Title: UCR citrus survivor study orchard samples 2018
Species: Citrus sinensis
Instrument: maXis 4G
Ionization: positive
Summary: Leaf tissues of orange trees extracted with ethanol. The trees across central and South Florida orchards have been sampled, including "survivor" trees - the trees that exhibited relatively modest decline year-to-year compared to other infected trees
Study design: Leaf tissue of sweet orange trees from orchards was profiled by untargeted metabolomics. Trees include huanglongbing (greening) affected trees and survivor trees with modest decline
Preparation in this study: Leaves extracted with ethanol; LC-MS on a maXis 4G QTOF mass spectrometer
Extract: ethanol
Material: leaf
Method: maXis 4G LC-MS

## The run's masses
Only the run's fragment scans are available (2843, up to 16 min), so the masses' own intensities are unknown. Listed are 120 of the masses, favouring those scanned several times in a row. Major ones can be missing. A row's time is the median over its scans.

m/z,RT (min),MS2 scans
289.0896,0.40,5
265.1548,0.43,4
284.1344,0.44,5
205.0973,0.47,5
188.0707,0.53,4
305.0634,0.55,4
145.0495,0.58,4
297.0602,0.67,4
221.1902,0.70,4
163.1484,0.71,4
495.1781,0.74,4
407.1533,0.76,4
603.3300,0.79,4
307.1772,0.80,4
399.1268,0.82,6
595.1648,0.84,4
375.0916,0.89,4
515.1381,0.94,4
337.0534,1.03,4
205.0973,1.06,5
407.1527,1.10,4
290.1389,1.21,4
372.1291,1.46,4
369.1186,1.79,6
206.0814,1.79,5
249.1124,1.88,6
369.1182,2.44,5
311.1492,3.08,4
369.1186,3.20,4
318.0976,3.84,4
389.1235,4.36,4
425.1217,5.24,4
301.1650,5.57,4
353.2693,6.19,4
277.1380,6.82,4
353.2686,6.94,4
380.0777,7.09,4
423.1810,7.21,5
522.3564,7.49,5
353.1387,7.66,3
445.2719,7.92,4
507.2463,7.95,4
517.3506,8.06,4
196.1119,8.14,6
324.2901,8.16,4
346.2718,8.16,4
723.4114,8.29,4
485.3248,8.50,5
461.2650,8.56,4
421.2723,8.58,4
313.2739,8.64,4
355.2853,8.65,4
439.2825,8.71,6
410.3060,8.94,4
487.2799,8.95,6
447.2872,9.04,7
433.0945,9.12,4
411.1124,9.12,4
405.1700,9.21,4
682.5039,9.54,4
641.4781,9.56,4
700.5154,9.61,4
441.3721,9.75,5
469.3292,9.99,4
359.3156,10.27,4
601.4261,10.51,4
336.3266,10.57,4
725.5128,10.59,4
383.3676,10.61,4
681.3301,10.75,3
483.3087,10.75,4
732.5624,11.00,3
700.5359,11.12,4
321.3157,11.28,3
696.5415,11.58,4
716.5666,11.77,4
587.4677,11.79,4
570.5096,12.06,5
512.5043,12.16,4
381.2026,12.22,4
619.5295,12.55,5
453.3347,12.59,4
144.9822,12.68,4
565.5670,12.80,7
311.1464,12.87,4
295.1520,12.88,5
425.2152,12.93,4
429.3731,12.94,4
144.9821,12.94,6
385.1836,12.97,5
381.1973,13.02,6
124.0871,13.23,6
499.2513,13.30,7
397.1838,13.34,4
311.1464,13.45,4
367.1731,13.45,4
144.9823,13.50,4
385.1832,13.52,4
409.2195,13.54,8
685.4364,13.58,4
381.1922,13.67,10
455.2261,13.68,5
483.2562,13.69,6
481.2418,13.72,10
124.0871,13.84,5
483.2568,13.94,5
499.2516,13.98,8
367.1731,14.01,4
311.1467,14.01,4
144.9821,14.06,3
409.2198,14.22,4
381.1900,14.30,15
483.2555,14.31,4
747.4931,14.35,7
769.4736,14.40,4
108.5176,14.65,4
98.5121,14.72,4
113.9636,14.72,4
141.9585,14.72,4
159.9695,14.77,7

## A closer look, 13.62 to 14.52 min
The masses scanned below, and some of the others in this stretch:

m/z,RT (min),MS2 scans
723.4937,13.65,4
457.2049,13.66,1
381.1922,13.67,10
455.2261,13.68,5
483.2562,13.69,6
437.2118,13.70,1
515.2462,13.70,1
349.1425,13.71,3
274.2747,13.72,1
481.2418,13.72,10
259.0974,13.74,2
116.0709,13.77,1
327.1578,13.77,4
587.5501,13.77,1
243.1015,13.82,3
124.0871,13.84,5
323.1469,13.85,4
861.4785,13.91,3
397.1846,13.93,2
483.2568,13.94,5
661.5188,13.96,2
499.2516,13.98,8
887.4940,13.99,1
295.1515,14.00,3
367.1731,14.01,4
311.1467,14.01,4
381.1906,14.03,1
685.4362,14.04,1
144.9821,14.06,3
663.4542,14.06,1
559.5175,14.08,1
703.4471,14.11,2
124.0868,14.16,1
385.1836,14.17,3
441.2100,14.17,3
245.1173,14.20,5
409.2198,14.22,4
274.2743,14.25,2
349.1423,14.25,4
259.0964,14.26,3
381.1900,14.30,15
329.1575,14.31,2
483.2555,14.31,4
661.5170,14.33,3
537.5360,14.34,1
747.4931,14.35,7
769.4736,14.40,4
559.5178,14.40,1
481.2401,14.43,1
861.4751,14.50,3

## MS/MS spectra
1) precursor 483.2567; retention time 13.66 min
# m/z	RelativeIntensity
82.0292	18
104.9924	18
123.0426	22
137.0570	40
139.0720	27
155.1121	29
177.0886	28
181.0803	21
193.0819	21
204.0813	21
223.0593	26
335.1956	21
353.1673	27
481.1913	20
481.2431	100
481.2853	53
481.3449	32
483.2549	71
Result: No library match. No formula scored well. Fragments with one fitting formula: 82.0292 C4H4NO+.

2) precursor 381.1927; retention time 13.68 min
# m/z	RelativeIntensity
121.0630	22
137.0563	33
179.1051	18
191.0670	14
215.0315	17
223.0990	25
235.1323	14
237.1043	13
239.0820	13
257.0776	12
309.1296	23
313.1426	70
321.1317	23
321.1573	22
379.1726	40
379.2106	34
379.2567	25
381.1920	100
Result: Ion formula probably C20H29O7+. A better scan would help confirm this. Much of the strong signal is not assigned to this ion.

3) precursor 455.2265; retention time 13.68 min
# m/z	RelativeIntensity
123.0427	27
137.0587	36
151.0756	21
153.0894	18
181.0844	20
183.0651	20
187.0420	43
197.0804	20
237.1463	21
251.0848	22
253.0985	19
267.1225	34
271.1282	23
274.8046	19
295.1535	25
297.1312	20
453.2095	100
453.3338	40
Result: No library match. No formula scored well.

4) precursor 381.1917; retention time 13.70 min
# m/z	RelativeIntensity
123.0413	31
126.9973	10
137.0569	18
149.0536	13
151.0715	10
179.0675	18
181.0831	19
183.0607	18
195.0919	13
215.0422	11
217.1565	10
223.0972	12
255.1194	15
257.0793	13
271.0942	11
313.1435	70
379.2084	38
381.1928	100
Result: Ion formula probably C20H29O7+. A better scan would help confirm this. Much of the strong signal is not assigned to this ion.

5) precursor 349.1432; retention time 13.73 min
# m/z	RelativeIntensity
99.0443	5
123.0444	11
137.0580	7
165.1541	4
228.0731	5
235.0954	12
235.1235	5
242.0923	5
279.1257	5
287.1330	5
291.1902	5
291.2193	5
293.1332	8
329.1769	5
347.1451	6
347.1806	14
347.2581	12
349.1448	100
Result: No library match. No formula scored well. Fragments with one fitting formula: 123.0444 C7H7O2+, 99.0443 C5H7O2+.

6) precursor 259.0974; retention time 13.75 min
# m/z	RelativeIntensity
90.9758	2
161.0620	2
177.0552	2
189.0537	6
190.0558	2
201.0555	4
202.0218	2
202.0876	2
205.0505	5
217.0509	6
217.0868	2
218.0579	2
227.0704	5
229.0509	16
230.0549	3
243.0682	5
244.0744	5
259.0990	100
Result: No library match. No formula scored well. Neutral losses: CH4O to 227.0704, C2H2O to 217.0868, C3H6 to 217.0509.

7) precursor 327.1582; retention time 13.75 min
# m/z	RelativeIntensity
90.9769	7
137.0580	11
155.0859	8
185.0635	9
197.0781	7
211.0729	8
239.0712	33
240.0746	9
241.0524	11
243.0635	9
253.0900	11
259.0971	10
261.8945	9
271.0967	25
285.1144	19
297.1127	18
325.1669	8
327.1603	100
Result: Ion formula C20H23O4+; adduct and structure open. A better scan would help confirm this.

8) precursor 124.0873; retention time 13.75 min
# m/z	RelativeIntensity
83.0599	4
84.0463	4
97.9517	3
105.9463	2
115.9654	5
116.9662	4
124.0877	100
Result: Ion formula C6H10N3+; adduct and structure open. A better scan would help confirm this.

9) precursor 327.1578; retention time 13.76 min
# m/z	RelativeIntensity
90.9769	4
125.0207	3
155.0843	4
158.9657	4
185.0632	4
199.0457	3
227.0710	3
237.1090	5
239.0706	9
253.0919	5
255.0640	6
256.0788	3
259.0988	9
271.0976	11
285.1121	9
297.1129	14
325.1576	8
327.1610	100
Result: Ion formula C20H23O4+; adduct and structure open. A better scan would help confirm this.

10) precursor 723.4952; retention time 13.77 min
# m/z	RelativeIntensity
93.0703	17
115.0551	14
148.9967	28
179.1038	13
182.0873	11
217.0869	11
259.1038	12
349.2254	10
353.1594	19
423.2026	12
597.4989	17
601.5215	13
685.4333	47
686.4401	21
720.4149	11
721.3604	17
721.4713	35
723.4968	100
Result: Ion formula probably C39H73NaO8P+. A better scan would help confirm this.

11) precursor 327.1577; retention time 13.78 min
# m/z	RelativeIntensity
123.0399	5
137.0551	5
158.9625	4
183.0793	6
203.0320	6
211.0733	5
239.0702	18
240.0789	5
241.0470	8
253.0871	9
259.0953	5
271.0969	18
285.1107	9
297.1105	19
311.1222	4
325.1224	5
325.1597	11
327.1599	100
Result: Ion formula C20H23O4+; adduct and structure open. A better scan would help confirm this.

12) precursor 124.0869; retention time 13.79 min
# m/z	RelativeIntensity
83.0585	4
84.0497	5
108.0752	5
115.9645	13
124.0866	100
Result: Ion formula probably C6H10N3+.

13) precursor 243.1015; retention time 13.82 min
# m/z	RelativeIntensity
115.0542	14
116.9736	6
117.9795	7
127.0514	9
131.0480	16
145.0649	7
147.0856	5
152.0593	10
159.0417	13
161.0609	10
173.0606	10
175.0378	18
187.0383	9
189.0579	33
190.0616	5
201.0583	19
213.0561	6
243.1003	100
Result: Ion formula C15H15O3+; adduct and structure open.

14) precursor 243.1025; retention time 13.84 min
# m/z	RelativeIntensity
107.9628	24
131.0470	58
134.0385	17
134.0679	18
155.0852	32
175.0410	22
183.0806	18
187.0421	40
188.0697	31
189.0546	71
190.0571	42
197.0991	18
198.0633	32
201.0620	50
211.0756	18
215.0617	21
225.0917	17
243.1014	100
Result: Ion formula probably C15H15O3+. Much of the strong signal is not assigned to this ion.

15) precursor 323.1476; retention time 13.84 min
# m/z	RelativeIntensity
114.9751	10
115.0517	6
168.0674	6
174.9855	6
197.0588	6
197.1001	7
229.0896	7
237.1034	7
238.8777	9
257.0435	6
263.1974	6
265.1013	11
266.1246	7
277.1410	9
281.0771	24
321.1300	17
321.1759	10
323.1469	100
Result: Ion formula probably C15H24NaO6+. The call may need more than this one scan.

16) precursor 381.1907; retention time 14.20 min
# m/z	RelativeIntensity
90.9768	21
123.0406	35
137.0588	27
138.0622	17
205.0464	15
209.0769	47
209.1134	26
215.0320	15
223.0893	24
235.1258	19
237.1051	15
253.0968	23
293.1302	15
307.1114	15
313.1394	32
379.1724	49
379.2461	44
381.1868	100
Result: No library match. No formula scored well.

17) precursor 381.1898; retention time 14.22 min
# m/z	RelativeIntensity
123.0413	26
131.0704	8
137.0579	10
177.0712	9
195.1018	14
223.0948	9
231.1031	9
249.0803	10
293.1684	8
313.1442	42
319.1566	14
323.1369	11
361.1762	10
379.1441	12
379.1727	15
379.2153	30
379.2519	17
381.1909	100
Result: Ion formula probably C20H29O7+. A better scan would help confirm this.

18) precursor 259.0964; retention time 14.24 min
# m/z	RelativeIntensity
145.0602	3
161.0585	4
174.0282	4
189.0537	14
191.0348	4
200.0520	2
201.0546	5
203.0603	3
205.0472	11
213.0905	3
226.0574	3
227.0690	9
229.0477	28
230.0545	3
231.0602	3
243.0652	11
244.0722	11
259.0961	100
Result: Ion formula C15H15O4+; adduct and structure open. A better scan would help confirm this.

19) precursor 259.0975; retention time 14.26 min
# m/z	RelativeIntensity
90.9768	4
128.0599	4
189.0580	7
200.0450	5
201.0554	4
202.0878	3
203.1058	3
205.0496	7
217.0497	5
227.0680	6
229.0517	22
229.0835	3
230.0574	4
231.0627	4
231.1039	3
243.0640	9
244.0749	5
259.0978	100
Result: Ion formula C15H15O4+; adduct and structure open.

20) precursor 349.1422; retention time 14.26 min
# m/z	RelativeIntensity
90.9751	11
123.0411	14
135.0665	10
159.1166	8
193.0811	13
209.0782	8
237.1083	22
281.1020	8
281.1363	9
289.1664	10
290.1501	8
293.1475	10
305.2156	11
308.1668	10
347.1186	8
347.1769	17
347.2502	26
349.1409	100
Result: Ion formula probably C20H22NaO4+. This ion alone may not settle the call.

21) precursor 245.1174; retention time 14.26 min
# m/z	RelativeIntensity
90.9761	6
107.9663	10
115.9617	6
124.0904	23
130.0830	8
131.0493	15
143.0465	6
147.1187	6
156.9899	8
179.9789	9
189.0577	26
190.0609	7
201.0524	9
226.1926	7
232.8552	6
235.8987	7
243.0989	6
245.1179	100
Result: Ion formula probably C15H17O3+.

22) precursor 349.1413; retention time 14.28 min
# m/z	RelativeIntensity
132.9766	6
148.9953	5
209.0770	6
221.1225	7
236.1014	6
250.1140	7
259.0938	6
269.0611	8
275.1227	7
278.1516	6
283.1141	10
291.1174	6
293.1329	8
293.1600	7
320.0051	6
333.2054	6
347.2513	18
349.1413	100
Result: Ion formula probably C20H22NaO4+. This ion alone may not settle the call.

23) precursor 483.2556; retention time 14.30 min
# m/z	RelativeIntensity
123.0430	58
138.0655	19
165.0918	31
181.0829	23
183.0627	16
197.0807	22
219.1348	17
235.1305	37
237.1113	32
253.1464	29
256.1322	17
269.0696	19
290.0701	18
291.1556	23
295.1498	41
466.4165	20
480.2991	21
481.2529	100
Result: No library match. No formula scored well. Fragments with one fitting formula: 165.0918 C10H13O2+, 138.0655 C6H8N3O+.

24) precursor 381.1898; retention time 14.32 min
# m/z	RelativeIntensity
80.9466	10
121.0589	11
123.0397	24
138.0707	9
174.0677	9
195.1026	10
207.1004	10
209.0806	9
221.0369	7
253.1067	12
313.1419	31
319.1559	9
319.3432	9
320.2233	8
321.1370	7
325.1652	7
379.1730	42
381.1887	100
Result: Ion formula probably C20H29O7+. A better scan would help confirm this.

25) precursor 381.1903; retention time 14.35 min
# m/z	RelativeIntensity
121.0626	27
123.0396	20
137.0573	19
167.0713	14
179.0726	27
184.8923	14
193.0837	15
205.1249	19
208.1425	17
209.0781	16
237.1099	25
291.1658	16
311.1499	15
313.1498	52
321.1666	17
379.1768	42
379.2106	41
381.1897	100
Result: Ion formula probably C20H29O7+. A better scan would help confirm this. Much of the strong signal is not assigned to this ion.

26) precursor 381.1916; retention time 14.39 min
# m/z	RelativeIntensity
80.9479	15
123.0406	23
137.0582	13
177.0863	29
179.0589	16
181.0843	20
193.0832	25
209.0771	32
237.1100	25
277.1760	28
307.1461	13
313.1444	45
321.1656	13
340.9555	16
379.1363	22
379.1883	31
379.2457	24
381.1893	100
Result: Ion formula probably C20H29O7+. A better scan would help confirm this. Much of the strong signal is not assigned to this ion.

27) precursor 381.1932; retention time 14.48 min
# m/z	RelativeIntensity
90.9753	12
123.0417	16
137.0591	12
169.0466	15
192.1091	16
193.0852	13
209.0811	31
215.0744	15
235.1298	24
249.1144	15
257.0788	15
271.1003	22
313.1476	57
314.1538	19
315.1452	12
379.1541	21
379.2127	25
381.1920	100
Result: Ion formula probably C20H29O7+. A better scan would help confirm this. Much of the strong signal is not assigned to this ion.

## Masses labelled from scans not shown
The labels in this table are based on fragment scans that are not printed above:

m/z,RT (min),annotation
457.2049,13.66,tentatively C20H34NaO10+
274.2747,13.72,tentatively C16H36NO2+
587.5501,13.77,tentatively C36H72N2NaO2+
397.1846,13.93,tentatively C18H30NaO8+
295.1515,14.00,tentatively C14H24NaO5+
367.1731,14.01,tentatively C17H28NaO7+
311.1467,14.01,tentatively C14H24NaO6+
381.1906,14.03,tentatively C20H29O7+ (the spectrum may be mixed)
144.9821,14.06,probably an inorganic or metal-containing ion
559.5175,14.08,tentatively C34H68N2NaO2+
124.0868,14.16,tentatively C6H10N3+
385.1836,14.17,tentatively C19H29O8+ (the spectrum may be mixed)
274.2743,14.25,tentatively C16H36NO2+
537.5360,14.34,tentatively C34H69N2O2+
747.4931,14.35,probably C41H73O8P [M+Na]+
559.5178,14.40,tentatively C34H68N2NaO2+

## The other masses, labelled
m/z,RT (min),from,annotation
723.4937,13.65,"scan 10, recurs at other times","tentatively C39H73NaO8P+ (perhaps background, or a peak's tail)"
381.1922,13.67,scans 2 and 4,tentatively C20H29O7+ (the spectrum may be mixed)
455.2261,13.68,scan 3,unknown
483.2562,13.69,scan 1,unknown
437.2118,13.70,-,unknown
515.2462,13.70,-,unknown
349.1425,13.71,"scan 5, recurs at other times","unknown (perhaps background, or a peak's tail)"
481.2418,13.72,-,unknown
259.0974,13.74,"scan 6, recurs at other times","unknown (perhaps background, or a peak's tail)"
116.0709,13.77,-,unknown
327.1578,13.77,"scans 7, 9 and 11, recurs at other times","probably C20H23O4+ (perhaps background, or a peak's tail)"
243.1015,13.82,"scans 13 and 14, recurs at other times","probably C15H15O3+ (perhaps background, or a peak's tail)"
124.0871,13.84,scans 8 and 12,probably C6H10N3+
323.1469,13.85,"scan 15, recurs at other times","tentatively C15H24NaO6+ (perhaps background, or a peak's tail)"
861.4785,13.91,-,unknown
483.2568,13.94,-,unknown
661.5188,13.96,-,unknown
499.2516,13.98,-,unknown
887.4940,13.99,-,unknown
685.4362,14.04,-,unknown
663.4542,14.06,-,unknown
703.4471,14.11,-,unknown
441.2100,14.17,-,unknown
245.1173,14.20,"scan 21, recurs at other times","tentatively C15H17O3+ (perhaps background, or a peak's tail)"
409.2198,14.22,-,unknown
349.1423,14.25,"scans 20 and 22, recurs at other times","tentatively C20H22NaO4+ (perhaps background, or a peak's tail)"
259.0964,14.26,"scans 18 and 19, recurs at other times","probably C15H15O4+ (perhaps background, or a peak's tail)"
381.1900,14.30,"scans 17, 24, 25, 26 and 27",tentatively C20H29O7+
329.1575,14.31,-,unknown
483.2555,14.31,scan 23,unknown
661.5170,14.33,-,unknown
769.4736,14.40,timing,probably [M+2Na-H]+ of the molecule that gives 747.4931 (C41H73O8P)
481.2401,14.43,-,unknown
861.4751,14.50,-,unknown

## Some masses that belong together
- At 14.35 min, 2 masses probably come from one molecule, C41H73O8P: 747.4931 [M+Na]+ and 769.4736 [M+2Na-H]+.